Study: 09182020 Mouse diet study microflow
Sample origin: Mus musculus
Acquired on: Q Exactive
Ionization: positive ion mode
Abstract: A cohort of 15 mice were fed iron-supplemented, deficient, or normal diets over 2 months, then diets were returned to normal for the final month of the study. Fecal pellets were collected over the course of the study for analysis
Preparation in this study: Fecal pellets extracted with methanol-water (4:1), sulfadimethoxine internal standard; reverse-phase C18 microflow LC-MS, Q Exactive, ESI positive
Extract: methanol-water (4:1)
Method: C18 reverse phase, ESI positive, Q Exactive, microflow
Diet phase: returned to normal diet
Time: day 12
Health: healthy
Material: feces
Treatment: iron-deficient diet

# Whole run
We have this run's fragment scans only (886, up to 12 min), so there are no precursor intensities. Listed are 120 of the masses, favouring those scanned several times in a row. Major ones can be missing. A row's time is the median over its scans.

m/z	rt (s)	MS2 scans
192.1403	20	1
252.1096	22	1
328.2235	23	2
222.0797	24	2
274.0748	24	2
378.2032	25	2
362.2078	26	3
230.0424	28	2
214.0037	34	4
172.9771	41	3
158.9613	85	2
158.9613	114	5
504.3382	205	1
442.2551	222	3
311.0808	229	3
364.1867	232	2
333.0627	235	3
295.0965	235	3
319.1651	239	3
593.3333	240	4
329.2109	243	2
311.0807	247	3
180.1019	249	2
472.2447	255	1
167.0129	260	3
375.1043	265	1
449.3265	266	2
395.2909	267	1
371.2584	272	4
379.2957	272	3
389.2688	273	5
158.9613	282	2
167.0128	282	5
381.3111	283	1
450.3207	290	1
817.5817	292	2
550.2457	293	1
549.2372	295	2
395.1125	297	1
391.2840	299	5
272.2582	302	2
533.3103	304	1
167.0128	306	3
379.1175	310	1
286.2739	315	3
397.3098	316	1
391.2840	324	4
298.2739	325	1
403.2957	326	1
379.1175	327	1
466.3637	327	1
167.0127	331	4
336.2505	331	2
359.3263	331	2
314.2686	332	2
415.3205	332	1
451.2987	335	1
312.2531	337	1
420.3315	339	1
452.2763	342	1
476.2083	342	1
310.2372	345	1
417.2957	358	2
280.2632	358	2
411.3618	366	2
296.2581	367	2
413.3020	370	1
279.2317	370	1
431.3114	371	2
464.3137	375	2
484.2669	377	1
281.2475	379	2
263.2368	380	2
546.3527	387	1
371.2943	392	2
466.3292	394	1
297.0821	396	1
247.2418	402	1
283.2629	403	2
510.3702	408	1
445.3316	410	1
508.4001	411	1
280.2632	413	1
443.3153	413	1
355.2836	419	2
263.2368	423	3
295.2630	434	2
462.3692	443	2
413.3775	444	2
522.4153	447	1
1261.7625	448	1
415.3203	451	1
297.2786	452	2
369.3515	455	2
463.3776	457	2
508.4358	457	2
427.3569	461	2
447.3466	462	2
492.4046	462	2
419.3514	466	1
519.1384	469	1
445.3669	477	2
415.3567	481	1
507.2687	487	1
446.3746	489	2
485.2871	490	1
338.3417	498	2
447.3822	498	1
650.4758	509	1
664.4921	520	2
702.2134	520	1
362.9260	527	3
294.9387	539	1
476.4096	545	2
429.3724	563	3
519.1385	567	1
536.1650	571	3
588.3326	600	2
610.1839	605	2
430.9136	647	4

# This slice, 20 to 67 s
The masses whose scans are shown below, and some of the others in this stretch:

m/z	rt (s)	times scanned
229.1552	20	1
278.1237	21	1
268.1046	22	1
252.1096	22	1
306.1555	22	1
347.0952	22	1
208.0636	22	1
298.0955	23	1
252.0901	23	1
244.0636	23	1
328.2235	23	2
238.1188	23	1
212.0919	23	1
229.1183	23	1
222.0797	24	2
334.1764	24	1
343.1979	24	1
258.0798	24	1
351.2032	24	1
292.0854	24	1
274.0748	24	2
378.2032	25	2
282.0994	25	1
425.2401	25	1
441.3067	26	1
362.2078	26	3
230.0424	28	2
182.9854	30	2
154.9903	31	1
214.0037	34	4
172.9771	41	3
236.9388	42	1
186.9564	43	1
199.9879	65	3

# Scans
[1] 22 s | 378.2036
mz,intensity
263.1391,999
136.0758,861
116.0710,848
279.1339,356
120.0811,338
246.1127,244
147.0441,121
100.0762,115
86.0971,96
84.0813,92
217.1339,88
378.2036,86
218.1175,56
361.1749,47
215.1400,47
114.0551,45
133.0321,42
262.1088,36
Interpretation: Tentatively Val-Tyr-Pro, CC(C)C(N)C(=O)NC(Cc1ccc(O)cc1)C(=O)N1CCCC1C(=O)O or a related isomer (C19H27N3O5, [M+H]+). (p = 0.52). Likely class: Carboxylic acids and derivatives.
Possible structures for C19H27N3O5 [M+H]+ (probability): 0.13 Val-Tyr-Pro, CC(C)C(N)C(=O)NC(Cc1ccc(O)cc1)C(=O)N1CCCC1C(=O)O; 0.11 NCCCCC(=O)NC(Cc1ccc(O)cc1)C(=O)N1CCCC1C(=O)O (in silico); 0.07 Tyr-Val-Pro, CC(C)C(NC(=O)C(N)Cc1ccc(O)cc1)C(=O)N1CCCC1C(=O)O; 0.69 other
Peaks: 378.2036: precursor; 279.1339: C14H19N2O4+; 263.1391: C14H19N2O3+; 246.1127: C14H16NO3+; 218.1175: C13H16NO2+; 217.1339: C13H17N2O+; 215.1400: C10H19N2O3+; 147.0441: C9H7O2+; 136.0758: C8H10NO+; 120.0811: C8H10N+; 116.0710: C5H10NO2+; 114.0551: C5H8NO2+; 100.0762: C5H10NO+; 86.0971: C5H12N+; 84.0813: C5H10N+

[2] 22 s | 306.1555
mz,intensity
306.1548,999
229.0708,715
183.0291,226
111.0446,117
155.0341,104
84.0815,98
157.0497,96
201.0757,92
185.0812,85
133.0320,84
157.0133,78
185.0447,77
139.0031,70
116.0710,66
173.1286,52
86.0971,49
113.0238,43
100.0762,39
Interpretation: Tentative composition C13H24NO7+. A better scan would help confirm this. (p = 0.73).
Peaks: 306.1548: precursor; 229.0708: C10H13O6+; 201.0757: C9H13O5+; 185.0812: C9H13O4+; 157.0497: C7H9O4+; 157.0133: C6H5O5+; 155.0341: C7H7O4+; 116.0710: C5H10NO2+; 113.0238: C5H5O3+; 111.0446: C6H7O2+; 100.0762: C5H10NO+; 86.0971: C5H12N+; 84.0815: C5H10N+

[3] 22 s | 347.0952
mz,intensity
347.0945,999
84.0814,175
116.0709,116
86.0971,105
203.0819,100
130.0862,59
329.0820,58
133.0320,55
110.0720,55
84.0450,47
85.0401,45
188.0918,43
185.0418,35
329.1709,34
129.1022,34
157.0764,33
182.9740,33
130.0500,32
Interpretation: Neutral losses: C6H10O5 to 185.0418. Low-mass fragments fit 157.0764 C10H9N2+, 130.0862 C6H12NO2+, 130.0500 C5H8NO3+, 129.1022 C6H13N2O+, 116.0709 C5H10NO2+, 110.0720 C5H8N3+, 86.0971 C5H12N+, 85.0401 C3H5N2O+, 84.0814 C5H10N+, 84.0450 C4H6NO+. Commonly read as 110.0720 (histidine immonium), 86.0971 (leucine or isoleucine immonium), 84.0814 (lysine or pipecolate immonium), though other structures fit.

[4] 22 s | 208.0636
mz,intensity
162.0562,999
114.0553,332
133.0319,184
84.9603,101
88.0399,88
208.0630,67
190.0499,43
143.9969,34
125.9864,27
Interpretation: Probably not a sample metabolite as such: calcium adduct ion, CaC7H12N4O+. (p = 0.51)

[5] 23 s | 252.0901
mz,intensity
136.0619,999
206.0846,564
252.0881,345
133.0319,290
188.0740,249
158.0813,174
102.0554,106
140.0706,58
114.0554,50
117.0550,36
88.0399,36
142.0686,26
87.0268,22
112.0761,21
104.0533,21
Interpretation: C9H18NO5S+; most likely C9H17NO5S as [M+H]+. No structure assigned. (p = 0.98). Likely class: Carboxylic acids and derivatives.
Possible structures for C9H17NO5S [M+H]+ (probability): 0.15 CSCCC(NC(C(=O)O)C(C)O)C(=O)O (in silico); 0.06 CSCCC(NC(CCO)C(=O)O)C(=O)O (in silico); 0.79 other
Peaks: 252.0881: precursor; 206.0846: C8H16NO3S+; 188.0740: C8H14NO2S+; 158.0813: C7H12NO3+; 140.0706: C7H10NO2+; 133.0319: C5H9O2S+; 114.0554: C5H8NO2+; 102.0554: C4H8NO2+

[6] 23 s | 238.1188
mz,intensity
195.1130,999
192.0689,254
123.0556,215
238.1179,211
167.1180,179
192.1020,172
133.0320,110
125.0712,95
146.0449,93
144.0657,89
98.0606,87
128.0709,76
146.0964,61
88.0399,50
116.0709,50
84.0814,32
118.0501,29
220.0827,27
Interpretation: C11H16N3O3+; most likely C11H15N3O3 as [M+H]+. No structure assigned. (p = 0.77). Likely class: Carboxylic acids and derivatives. A better scan would help confirm this.
Possible structures for C11H15N3O3 [M+H]+ (probability): 0.16 O=C(O)C1CCCN1C(=O)CCc1c[nH]cn1 (in silico); 0.84 other
Peaks: 238.1179: precursor; 195.1130: C10H15N2O2+; 167.1180: C9H15N2O+; 146.0964: C10H12N+; 144.0657: C6H10NO3+; 128.0709: C6H10NO2+; 125.0712: C6H9N2O+; 123.0556: C6H7N2O+; 116.0709: C5H10NO2+; 98.0606: C5H8NO+; 88.0399: C3H6NO2+

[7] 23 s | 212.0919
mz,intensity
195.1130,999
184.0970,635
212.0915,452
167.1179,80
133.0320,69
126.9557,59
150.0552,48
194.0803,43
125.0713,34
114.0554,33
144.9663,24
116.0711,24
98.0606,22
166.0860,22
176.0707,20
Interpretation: The ion is C10H14NO4+. Another ion of the same compound would help confirm this.

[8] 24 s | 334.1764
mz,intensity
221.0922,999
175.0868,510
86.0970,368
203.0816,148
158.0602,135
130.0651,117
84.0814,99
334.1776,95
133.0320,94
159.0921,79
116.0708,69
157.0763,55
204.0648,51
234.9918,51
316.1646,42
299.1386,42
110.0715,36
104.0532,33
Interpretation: C17H24N3O4+; most likely C17H23N3O4 as [M+H]+. No structure assigned. A better scan would help confirm this. (p = 0.87).
Peaks: 334.1776: precursor; 299.1386: C17H19N2O3+; 221.0922: C11H13N2O3+; 203.0816: C11H11N2O2+; 175.0868: C10H11N2O+; 159.0921: C10H11N2+; 158.0602: C10H8NO+; 157.0763: C10H9N2+; 130.0651: C9H8N+; 116.0708: C5H10NO2+; 86.0970: C5H12N+; 84.0814: C5H10N+

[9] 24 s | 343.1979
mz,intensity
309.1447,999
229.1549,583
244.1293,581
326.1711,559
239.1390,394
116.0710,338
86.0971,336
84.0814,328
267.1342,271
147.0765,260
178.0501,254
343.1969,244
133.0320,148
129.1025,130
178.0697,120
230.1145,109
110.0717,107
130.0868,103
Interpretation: Tentative composition C15H27N4O5+. (p = 0.69).
Peaks: 343.1969: precursor; 326.1711: C15H24N3O5+; 267.1342: C13H19N2O4+; 244.1293: C10H18N3O4+; 239.1390: C12H19N2O3+; 230.1145: C9H16N3O4+; 229.1549: C11H21N2O3+; 178.0501: C9H8NO3+; 147.0765: C5H11N2O3+; 130.0868: C6H12NO2+; 129.1025: C6H13N2O+; 116.0710: C5H10NO2+; 110.0717: C5H8N3+; 86.0971: C5H12N+; 84.0814: C5H10N+

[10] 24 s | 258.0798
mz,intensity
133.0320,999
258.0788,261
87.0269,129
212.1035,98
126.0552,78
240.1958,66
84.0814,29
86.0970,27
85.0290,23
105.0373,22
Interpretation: Low-mass fragments fit 126.0552 C6H8NO2+. Candidate ion formulas, none certain: C11H16NO4S+, score 0.36.

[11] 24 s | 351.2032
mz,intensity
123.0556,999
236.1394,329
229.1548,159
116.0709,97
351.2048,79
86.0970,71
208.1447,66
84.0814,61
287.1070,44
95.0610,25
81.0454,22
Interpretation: C17H27N4O4+; most likely C17H26N4O4 as [M+H]+. No structure assigned. (p = 0.79). Likely class: Carboxylic acids and derivatives.
Peaks: 351.2048: precursor; 236.1394: C12H18N3O2+; 229.1548: C11H21N2O3+; 208.1447: C11H18N3O+; 123.0556: C6H7N2O+; 116.0709: C5H10NO2+; 86.0970: C5H12N+; 84.0814: C5H10N+

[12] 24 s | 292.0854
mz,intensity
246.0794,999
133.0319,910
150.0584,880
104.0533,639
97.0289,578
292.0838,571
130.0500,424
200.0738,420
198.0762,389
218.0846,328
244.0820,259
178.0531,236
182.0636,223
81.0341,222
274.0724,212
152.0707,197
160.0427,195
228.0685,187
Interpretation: C11H18NO6S+; most likely C11H17NO6S as [M+H]+. No structure assigned. (p = 0.86).
Possible structures for C11H17NO6S [M+H]+ (probability): 0.10 CSCCC(NC(=O)C(=O)CCCC(=O)O)C(=O)O (in silico); 0.08 CSCCC(NC(=O)CCCC(=O)C(=O)O)C(=O)O (in silico); 0.82 other
Peaks: 292.0838: precursor; 246.0794: C10H16NO4S+; 244.0820: C10H14NO6+; 228.0685: C10H14NO3S+; 218.0846: C9H16NO3S+; 200.0738: C9H14NO2S+; 198.0762: C9H12NO4+; 182.0636: C9H12NOS+; 178.0531: C6H12NO3S+; 160.0427: C6H10NO2S+; 152.0707: C8H10NO2+; 150.0584: C5H12NO2S+; 133.0319: C5H9O2S+; 130.0500: C5H8NO3+; 104.0533: C4H10NS+; 97.0289: C5H5O2+; 81.0341: C5H5O+

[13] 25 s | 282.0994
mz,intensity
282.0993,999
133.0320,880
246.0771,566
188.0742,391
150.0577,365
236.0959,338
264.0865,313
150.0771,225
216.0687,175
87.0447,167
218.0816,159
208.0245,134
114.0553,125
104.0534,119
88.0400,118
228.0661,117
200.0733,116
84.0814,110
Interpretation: Neutral losses: C5H8O4 to 150.0577. Low-mass fragments fit 114.0553 C5H8NO2+, 88.0400 C3H6NO2+, 87.0447 C4H7O2+, 84.0814 C5H10N+.

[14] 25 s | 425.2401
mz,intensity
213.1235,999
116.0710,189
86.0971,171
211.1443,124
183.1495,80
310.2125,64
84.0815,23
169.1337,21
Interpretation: Tentative composition C20H33N4O6+. (p = 0.80). Likely class: Polypeptides.
Peaks: 310.2125: C16H28N3O3+; 213.1235: C10H17N2O3+; 211.1443: C11H19N2O2+; 183.1495: C10H19N2O+; 116.0710: C5H10NO2+; 86.0971: C5H12N+

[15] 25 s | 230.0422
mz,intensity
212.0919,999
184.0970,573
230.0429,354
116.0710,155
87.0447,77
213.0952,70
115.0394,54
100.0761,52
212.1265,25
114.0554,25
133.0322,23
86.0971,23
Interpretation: The ion is C10H9NNaO4+. Another ion of the same compound would help confirm this. Some main peaks are unassigned, so the spectrum may be mixed.

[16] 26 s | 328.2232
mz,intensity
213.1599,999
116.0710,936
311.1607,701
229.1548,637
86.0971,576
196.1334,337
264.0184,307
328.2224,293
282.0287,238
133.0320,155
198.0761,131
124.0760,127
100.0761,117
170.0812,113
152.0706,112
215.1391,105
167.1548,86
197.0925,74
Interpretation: C16H30N3O4+; most likely C16H29N3O4 as [M+H]+. No structure assigned. (p = 0.82).
Possible structures for C16H29N3O4 [M+H]+ (probability): 0.08 Leu-Val-Pro, CC(C)CC(N)C(=O)NC(C(=O)N1CCCC1C(=O)O)C(C)C; 0.06 Val-Leu-Pro, CC(C)CC(NC(=O)C(N)C(C)C)C(=O)N1CCCC1C(=O)O; 0.06 Ile-Val-Pro, CCC(C)C(N)C(=O)NC(C(=O)N1CCCC1C(=O)O)C(C)C; 0.03 Val-Ile-Pro, CCC(C)C(NC(=O)C(N)C(C)C)C(=O)N1CCCC1C(=O)O; 0.77 other
Peaks: 328.2224: precursor; 229.1548: C11H21N2O3+; 215.1391: C10H19N2O3+; 213.1599: C11H21N2O2+; 198.0761: C9H12NO4+; 197.0925: C9H13N2O3+; 196.1334: C11H18NO2+; 170.0812: C8H12NO3+; 167.1548: C10H19N2+; 152.0706: C8H10NO2+; 124.0760: C7H10NO+; 116.0710: C5H10NO2+; 100.0761: C5H10NO+; 86.0971: C5H12N+

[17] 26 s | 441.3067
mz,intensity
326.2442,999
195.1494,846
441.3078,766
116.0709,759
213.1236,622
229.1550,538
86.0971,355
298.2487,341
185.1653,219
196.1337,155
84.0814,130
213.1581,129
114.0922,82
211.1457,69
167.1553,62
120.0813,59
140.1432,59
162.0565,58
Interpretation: C22H41N4O5+; most likely C22H40N4O5 as [M+H]+. No structure assigned. (p = 0.75).
Peaks: 441.3078: precursor; 326.2442: C17H32N3O3+; 298.2487: C16H32N3O2+; 229.1550: C11H21N2O3+; 213.1236: C10H17N2O3+; 196.1337: C11H18NO2+; 195.1494: C11H19N2O+; 185.1653: C10H21N2O+; 167.1553: C10H19N2+; 140.1432: C9H18N+; 120.0813: C8H10N+; 116.0709: C5H10NO2+; 114.0922: C6H12NO+; 86.0971: C5H12N+; 84.0814: C5H10N+

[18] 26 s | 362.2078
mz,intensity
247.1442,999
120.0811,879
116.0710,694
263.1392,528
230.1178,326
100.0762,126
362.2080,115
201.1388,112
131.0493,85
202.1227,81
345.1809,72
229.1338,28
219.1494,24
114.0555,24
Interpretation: Tentatively Val-Phe-Pro, CC(C)C(N)C(=O)NC(Cc1ccccc1)C(=O)N1CCCC1C(=O)O or a related isomer (C19H27N3O4, [M+H]+). (p = 0.52).
Peaks: 362.2080: precursor; 345.1809: C19H25N2O4+; 263.1392: C14H19N2O3+; 247.1442: C14H19N2O2+; 230.1178: C14H16NO2+; 202.1227: C13H16NO+; 201.1388: C13H17N2+; 131.0493: C9H7O+; 120.0811: C8H10N+; 116.0710: C5H10NO2+; 100.0762: C5H10NO+

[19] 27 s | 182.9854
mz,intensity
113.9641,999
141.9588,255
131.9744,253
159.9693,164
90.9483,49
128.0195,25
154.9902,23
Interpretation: Likely inorganic or metal-containing ion. (p = 0.80)

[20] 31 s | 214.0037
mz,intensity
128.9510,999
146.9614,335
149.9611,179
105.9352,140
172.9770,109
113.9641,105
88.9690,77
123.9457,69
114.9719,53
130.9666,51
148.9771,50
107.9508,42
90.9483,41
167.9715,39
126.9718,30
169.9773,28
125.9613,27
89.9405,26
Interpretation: Likely inorganic or metal-containing ion. (p = 0.80)

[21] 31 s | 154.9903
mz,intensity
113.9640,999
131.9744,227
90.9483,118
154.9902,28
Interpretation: Likely inorganic or metal-containing ion. (p = 0.65)

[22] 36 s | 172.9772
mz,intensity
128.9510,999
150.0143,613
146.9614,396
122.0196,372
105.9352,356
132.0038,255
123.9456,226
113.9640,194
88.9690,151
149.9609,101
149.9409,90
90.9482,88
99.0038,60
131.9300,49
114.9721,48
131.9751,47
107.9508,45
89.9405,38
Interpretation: Likely inorganic or metal-containing ion. (p = 0.80)

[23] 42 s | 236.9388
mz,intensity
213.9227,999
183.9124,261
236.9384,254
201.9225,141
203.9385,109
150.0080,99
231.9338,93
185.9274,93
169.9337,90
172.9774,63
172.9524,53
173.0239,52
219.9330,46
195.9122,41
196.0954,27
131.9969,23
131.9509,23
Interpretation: Likely inorganic or metal-containing ion. (p = 0.80)

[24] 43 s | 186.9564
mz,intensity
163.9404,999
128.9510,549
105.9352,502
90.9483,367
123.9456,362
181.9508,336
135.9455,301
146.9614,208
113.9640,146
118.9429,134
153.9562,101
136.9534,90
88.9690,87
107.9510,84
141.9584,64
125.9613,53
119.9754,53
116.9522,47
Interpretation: Likely inorganic or metal-containing ion. (p = 0.80)

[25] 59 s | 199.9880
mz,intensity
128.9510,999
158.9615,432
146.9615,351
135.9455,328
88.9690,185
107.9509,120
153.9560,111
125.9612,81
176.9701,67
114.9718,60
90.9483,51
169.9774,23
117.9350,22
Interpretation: Likely inorganic or metal-containing ion. (p = 0.80)

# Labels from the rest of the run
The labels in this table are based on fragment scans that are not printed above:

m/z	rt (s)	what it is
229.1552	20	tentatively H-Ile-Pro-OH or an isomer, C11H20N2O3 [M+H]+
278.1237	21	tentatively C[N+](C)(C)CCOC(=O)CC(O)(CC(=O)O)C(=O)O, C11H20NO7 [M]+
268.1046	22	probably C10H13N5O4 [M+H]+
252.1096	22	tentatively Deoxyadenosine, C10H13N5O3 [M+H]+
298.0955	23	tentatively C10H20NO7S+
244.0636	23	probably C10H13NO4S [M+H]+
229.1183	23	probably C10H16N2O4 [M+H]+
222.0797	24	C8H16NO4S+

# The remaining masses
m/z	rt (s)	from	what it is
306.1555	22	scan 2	tentatively C13H24NO7+
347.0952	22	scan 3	unknown
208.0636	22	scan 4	probably a calcium adduct ion
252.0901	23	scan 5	probably C9H17NO5S [M+H]+
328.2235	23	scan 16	probably C16H29N3O4 [M+H]+
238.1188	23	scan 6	probably C11H15N3O3 [M+H]+
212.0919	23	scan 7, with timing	probably [M+H-NH3]+ of the molecule that gives 229.1183 (C10H16N2O4)
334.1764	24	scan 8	probably C17H23N3O4 [M+H]+
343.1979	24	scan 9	tentatively C15H27N4O5+
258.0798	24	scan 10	unknown
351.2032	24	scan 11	probably C17H26N4O4 [M+H]+
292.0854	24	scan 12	probably C11H17NO6S [M+H]+
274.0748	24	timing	probably [M+H-H2O]+ of the molecule that gives 292.0854 (C11H17NO6S)
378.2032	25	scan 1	tentatively Val-Tyr-Pro or an isomer, C19H27N3O5 [M+H]+
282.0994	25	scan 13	unknown
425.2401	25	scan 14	tentatively C20H33N4O6+
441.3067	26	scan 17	probably C22H40N4O5 [M+H]+
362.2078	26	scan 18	tentatively Val-Phe-Pro or an isomer, C19H27N3O4 [M+H]+
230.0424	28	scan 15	probably C10H9NNaO4+ (the spectrum may be mixed)
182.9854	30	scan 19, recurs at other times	probably an inorganic or metal-containing ion (perhaps background, or a peak's tail)
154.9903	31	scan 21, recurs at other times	probably an inorganic or metal-containing ion (perhaps background, or a peak's tail)
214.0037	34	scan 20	probably an inorganic or metal-containing ion
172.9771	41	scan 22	probably an inorganic or metal-containing ion
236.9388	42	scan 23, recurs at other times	probably an inorganic or metal-containing ion (perhaps background, or a peak's tail)
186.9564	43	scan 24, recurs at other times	probably an inorganic or metal-containing ion (perhaps background, or a peak's tail)
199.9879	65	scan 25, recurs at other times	probably an inorganic or metal-containing ion (perhaps background, or a peak's tail)

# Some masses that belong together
- At 23 s, 2 masses probably come from one molecule, C10H16N2O4: 229.1183 [M+H]+ and 212.0919 [M+H-NH3]+.
- At 24 s, 2 masses probably come from one molecule, C11H17NO6S: 292.0854 [M+H]+ and 274.0748 [M+H-H2O]+.